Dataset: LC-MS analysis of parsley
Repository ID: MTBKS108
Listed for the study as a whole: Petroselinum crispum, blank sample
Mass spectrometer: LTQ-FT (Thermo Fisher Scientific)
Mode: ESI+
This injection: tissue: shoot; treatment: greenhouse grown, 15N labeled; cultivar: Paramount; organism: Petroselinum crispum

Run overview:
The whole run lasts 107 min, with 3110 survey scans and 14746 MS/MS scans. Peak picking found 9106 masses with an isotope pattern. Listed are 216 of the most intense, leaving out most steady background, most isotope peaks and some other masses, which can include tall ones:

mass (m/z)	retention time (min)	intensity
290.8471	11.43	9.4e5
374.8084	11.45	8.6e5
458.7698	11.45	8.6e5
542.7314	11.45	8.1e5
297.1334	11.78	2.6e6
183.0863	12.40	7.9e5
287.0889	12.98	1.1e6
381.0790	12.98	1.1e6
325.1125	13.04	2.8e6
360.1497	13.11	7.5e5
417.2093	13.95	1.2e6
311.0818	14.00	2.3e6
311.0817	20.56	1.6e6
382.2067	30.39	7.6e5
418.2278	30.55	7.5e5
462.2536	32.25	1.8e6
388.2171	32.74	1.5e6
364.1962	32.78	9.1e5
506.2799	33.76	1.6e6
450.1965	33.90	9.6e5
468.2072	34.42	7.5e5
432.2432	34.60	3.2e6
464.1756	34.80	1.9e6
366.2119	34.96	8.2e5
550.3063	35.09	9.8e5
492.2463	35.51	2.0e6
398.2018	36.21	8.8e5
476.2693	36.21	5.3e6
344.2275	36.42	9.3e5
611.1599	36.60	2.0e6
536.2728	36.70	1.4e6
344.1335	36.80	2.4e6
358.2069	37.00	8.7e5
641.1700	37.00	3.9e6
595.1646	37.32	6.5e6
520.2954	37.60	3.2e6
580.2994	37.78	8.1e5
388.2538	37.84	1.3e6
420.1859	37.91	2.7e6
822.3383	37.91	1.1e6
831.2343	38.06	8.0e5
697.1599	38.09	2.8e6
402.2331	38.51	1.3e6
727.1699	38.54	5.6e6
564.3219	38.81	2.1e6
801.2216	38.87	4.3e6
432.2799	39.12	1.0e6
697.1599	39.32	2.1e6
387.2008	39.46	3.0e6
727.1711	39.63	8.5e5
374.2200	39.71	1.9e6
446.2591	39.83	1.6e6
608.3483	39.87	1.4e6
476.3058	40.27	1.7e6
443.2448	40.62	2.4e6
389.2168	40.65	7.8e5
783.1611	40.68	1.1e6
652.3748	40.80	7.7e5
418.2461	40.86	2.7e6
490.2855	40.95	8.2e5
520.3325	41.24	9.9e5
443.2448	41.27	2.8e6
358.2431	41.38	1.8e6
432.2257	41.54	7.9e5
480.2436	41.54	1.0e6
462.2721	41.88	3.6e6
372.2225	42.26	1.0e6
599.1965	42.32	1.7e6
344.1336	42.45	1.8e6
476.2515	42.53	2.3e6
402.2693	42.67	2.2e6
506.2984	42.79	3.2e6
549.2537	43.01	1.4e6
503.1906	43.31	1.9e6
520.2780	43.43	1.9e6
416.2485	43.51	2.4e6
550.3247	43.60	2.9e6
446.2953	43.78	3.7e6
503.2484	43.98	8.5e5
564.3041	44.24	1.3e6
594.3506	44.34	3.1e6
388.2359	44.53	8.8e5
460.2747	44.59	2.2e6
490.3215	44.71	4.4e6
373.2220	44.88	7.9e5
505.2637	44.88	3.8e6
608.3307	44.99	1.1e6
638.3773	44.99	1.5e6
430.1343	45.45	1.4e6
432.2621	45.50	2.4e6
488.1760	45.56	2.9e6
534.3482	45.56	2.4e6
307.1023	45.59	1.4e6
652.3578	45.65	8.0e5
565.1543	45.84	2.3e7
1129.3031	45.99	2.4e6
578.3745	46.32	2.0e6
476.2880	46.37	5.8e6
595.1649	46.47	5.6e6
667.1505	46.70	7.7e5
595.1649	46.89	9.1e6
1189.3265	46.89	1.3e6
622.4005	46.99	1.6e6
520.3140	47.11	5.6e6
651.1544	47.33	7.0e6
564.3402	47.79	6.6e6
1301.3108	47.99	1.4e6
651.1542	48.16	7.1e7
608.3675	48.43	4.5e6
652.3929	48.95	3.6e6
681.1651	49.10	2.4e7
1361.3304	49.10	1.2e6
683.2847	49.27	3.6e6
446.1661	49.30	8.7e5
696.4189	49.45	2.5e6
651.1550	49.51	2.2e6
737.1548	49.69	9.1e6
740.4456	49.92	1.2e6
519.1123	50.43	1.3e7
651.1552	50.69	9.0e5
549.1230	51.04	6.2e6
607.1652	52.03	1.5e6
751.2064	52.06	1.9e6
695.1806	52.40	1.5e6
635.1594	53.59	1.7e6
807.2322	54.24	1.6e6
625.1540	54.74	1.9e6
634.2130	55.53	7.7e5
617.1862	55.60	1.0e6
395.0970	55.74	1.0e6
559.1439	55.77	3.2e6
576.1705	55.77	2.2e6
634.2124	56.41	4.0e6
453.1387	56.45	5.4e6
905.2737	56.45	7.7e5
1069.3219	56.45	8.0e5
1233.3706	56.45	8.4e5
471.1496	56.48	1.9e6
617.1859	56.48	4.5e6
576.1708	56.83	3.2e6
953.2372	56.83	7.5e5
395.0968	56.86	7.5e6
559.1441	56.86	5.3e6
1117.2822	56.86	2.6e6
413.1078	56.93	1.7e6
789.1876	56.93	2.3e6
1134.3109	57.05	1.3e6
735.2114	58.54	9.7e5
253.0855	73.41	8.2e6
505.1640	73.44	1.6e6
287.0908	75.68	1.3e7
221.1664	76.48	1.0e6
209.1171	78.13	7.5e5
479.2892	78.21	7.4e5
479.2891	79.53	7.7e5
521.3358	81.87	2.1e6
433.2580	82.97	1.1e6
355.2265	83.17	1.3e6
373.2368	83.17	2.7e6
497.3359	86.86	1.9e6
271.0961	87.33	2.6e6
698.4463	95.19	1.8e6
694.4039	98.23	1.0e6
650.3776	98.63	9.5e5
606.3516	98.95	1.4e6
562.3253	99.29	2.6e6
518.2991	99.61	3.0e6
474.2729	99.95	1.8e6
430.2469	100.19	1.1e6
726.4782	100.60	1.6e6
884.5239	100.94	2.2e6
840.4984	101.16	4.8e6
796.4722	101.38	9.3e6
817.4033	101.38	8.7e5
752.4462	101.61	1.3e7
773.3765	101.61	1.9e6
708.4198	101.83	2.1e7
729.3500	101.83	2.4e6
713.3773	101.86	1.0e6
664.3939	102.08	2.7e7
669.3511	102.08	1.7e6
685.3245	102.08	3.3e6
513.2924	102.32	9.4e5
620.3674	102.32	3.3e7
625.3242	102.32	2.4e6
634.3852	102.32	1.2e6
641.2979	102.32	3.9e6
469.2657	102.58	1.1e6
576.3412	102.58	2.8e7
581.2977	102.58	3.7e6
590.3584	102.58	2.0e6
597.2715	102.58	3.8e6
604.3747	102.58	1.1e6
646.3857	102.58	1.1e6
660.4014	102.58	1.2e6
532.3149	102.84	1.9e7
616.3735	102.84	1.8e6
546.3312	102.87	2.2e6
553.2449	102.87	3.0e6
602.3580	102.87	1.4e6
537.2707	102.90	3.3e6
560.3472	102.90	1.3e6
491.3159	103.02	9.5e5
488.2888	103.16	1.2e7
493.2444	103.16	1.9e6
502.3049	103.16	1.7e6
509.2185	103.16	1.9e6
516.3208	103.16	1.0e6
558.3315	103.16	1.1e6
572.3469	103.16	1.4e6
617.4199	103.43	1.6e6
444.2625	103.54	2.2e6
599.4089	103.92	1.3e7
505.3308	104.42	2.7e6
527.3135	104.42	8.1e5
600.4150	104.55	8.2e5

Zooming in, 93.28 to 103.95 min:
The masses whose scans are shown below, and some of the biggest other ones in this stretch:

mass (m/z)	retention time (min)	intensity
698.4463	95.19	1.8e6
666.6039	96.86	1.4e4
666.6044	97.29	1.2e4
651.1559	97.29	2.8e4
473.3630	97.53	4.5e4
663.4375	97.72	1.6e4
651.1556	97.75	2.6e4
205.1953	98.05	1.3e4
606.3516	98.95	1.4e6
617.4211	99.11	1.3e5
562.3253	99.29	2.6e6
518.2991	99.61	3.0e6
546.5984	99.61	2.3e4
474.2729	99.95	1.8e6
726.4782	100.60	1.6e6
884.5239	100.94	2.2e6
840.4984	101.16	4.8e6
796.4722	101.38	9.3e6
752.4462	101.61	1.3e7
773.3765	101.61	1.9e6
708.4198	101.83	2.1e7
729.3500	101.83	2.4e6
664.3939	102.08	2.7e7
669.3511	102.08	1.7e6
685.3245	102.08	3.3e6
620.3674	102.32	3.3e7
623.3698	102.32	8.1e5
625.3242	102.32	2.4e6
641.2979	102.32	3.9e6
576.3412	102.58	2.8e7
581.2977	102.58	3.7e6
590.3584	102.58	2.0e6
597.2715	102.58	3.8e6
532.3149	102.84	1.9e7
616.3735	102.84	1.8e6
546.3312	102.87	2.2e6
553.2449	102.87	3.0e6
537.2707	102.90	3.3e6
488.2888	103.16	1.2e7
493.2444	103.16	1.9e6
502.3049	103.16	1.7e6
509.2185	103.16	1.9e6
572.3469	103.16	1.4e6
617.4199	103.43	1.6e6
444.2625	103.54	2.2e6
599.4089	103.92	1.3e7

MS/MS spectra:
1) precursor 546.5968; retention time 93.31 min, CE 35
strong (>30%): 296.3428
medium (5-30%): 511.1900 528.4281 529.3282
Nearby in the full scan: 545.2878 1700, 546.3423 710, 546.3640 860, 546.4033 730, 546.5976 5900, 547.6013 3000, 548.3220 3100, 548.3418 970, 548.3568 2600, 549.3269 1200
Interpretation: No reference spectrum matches. Formula candidates: C38H76N+, score 0.15.

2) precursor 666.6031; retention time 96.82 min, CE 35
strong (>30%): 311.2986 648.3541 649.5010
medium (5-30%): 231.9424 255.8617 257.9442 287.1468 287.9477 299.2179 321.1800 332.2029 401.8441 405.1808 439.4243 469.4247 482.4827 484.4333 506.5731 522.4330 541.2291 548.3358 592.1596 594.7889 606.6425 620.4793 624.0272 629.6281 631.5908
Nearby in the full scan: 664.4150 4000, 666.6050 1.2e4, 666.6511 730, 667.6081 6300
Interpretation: Ion formula probably C41H80NO5+. A better scan would help confirm this. Much of the strong signal is not assigned to this ion.

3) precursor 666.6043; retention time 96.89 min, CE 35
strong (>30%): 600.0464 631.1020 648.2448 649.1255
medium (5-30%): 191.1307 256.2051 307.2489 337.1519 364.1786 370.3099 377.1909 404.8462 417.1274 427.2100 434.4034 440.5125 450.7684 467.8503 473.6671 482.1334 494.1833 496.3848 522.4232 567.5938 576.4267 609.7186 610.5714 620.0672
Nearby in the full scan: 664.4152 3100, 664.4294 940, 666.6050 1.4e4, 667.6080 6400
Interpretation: Ion formula probably C41H80NO5+. A better scan would help confirm this. Much of the strong signal is not assigned to this ion.

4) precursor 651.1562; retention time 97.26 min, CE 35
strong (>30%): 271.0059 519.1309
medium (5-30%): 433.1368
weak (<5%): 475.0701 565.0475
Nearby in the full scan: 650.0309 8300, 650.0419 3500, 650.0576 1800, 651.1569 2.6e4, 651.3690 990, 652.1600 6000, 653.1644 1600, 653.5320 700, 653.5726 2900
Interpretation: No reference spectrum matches. Formula candidates: C26H35O17S+, score 0.08.

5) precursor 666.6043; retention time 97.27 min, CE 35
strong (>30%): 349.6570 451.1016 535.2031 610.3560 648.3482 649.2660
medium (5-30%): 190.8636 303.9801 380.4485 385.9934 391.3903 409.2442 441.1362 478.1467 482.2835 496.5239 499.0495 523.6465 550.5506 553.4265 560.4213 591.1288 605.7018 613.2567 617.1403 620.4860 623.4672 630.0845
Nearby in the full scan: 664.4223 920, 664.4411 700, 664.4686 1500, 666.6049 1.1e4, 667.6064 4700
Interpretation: Ion formula probably C41H80NO5+. A better scan would help confirm this. Much of the strong signal is not assigned to this ion.

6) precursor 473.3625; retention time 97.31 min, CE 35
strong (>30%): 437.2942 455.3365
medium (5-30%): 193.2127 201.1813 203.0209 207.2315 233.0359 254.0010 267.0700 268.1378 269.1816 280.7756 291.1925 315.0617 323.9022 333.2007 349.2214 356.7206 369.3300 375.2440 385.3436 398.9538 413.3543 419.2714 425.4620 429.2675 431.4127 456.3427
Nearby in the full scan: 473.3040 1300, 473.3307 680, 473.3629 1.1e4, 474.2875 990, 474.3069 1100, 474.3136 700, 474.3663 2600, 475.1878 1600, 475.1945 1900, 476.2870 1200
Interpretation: Ion formula probably C30H49O4+. A better scan would help confirm this. Much of the strong signal is not assigned to this ion.

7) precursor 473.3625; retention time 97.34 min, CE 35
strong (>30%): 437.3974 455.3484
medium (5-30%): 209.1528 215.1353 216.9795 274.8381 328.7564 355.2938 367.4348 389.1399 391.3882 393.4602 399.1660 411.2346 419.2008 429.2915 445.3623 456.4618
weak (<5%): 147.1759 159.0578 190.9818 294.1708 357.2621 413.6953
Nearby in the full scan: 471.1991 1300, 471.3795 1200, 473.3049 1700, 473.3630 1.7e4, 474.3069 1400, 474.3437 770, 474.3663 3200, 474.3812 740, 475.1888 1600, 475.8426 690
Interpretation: Ion formula probably C30H49O4+.

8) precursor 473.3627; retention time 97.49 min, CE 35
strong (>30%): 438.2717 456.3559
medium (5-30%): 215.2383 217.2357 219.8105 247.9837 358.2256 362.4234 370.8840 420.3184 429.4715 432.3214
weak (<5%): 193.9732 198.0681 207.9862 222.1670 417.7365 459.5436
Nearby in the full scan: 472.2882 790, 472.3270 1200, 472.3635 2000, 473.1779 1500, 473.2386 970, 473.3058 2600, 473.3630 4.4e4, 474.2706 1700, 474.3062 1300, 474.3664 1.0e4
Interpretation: Ion formula probably C30H49O4+. A better scan would help confirm this.

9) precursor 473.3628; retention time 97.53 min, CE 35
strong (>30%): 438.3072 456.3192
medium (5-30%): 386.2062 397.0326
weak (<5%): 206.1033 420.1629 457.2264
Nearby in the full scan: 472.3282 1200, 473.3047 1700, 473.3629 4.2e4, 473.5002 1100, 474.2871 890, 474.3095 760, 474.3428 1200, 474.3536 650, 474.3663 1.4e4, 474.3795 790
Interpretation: Ion formula probably C30H49O4+. Much of the strong signal is not assigned to this ion.

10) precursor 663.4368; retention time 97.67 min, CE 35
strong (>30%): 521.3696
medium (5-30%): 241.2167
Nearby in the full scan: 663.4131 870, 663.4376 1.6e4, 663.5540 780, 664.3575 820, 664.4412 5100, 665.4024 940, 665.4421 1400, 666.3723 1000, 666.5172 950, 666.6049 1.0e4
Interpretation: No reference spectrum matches. Formula candidates: C40H59N2O6+, score 0.21.

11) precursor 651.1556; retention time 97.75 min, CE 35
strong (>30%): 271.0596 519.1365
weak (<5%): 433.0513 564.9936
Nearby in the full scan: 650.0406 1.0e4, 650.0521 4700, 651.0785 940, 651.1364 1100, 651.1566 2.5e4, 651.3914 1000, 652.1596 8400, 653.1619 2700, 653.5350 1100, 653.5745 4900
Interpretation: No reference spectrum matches. Formula candidates: C21H37N2O17P2+, score 0.24.

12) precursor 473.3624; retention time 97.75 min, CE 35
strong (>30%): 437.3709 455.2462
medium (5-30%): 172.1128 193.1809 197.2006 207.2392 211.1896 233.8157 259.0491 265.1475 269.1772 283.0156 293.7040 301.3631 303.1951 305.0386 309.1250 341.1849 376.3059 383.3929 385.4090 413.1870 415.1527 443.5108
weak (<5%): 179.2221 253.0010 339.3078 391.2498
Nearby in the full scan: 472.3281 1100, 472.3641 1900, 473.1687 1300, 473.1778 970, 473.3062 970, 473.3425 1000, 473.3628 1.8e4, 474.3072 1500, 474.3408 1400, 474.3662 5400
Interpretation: Ion formula probably C30H49O4+. Much of the strong signal is not assigned to this ion.

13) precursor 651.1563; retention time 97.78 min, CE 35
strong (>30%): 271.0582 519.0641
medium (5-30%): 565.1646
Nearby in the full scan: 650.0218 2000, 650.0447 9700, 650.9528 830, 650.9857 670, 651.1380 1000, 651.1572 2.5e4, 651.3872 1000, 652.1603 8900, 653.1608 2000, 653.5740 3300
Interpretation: Ion formula probably C29H31O17+.

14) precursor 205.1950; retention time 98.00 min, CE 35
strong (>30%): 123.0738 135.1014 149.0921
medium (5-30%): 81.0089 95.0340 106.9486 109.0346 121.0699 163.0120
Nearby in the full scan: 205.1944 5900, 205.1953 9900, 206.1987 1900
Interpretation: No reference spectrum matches. Formula: undetermined.

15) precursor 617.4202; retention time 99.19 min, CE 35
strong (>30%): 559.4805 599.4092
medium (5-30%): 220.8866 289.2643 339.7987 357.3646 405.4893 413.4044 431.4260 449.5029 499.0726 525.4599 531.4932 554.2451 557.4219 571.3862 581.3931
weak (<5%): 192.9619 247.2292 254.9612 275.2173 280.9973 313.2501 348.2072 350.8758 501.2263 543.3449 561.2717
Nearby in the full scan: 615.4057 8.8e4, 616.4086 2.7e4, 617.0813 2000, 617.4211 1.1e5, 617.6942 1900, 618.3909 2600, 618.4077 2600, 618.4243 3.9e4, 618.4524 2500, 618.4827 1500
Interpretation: Ion formula probably C40H57O5+. Confidence 0.54.
Peak assignments: m/z 543.3449 C36H47O4+ (loss of C4H10O) | m/z 599.4092 C40H55O4+ (loss of H2O)

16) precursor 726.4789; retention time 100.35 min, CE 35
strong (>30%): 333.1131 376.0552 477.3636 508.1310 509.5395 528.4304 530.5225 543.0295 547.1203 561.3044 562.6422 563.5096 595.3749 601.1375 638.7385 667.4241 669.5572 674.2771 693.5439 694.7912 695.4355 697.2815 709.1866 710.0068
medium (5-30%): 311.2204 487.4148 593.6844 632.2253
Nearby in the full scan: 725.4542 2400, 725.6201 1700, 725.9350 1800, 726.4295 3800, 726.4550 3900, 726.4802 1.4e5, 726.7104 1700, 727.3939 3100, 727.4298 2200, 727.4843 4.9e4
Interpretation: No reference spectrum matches. Formula: undetermined. Precursor loses CH5N to 695.4355.

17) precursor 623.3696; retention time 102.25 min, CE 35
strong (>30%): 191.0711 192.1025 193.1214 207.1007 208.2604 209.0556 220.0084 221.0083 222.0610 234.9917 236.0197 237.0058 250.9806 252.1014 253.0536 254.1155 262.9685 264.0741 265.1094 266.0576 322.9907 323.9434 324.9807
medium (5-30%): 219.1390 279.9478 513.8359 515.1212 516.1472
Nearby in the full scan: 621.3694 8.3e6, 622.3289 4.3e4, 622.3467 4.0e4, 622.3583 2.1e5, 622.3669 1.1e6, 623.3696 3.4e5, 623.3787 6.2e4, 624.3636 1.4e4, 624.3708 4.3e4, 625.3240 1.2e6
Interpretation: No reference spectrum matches. Formula candidates: C28H57N4O7P2+, score 0.13.

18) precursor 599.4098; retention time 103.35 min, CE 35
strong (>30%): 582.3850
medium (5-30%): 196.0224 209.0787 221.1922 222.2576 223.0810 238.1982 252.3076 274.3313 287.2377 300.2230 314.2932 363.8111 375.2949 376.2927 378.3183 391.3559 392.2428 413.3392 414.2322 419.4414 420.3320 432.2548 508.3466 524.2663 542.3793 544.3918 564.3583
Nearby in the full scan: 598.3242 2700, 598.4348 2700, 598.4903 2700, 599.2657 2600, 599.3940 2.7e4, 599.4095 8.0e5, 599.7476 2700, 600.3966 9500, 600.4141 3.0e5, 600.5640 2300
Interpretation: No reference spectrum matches. Formula: undetermined. Precursor loses NH3 to 582.3850, C3H9NO2 to 508.3466.

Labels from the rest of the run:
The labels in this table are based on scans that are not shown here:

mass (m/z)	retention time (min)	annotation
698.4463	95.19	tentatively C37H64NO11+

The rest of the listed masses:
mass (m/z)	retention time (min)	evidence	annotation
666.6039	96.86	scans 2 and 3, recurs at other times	tentatively C41H80NO5+ (the spectrum may be mixed) (perhaps background, or a peak's tail)
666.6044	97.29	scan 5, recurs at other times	tentatively C41H80NO5+ (the spectrum may be mixed) (perhaps background, or a peak's tail)
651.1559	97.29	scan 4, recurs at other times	not assigned (perhaps background, or a peak's tail)
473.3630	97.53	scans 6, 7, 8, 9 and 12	tentatively C30H49O4+ (the spectrum may be mixed)
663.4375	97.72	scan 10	not assigned
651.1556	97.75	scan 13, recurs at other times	tentatively C29H31O17+ (perhaps background, or a peak's tail)
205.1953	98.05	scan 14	not assigned
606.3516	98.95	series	probably a PEG-type polymer or detergent, one of a series 44.026 Da apart in neutral mass
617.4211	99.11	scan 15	tentatively C40H57O5+
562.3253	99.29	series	probably a PEG-type polymer or detergent, one of a series 44.026 Da apart in neutral mass
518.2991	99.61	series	probably a PEG-type polymer or detergent, one of a series 44.026 Da apart in neutral mass
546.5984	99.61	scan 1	not assigned
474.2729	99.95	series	probably a PEG-type polymer or detergent, one of a series 44.026 Da apart in neutral mass
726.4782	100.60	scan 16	not assigned
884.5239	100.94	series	probably a PEG-type polymer or detergent, one of a series 44.026 Da apart in neutral mass
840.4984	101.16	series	probably a PEG-type polymer or detergent, one of a series 44.026 Da apart in neutral mass
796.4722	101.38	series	probably a PEG-type polymer or detergent, one of a series 44.026 Da apart in neutral mass
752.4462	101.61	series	probably a PEG-type polymer or detergent, one of a series 44.026 Da apart in neutral mass
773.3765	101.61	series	probably a PEG-type polymer or detergent, one of a series 44.026 Da apart in neutral mass
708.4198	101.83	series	probably a PEG-type polymer or detergent, one of a series 44.026 Da apart in neutral mass
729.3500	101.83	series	probably a PEG-type polymer or detergent, one of a series 44.026 Da apart in neutral mass
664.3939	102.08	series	probably a PEG-type polymer or detergent, one of a series 44.026 Da apart in neutral mass
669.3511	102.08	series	probably a PEG-type polymer or detergent, one of a series 44.026 Da apart in neutral mass
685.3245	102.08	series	probably a PEG-type polymer or detergent, one of a series 44.026 Da apart in neutral mass
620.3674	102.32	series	probably a PEG-type polymer or detergent, one of a series 44.026 Da apart in neutral mass
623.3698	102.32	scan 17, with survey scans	probably an isotope peak of 620.3674
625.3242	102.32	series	probably a PEG-type polymer or detergent, one of a series 44.026 Da apart in neutral mass
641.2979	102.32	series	probably a PEG-type polymer or detergent, one of a series 44.026 Da apart in neutral mass
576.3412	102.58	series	probably a PEG-type polymer or detergent, one of a series 44.026 Da apart in neutral mass
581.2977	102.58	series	probably a PEG-type polymer or detergent, one of a series 44.026 Da apart in neutral mass
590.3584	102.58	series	probably a PEG-type polymer or detergent, one of a series 44.026 Da apart in neutral mass
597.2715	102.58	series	probably a PEG-type polymer or detergent, one of a series 44.026 Da apart in neutral mass
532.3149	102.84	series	probably a PEG-type polymer or detergent, one of a series 44.026 Da apart in neutral mass
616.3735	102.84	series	probably a PEG-type polymer or detergent, one of a series 44.026 Da apart in neutral mass
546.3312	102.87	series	probably a PEG-type polymer or detergent, one of a series 44.026 Da apart in neutral mass
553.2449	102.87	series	probably a PEG-type polymer or detergent, one of a series 44.026 Da apart in neutral mass
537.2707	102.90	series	probably a PEG-type polymer or detergent, one of a series 44.026 Da apart in neutral mass
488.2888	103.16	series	probably a PEG-type polymer or detergent, one of a series 44.026 Da apart in neutral mass
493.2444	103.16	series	probably a PEG-type polymer or detergent, one of a series 44.026 Da apart in neutral mass
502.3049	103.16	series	probably a PEG-type polymer or detergent, one of a series 44.026 Da apart in neutral mass
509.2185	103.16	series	probably a PEG-type polymer or detergent, one of a series 44.026 Da apart in neutral mass
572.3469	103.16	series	probably a PEG-type polymer or detergent, one of a series 44.026 Da apart in neutral mass
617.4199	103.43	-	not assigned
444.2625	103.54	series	probably a PEG-type polymer or detergent, one of a series 44.026 Da apart in neutral mass
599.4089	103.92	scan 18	not assigned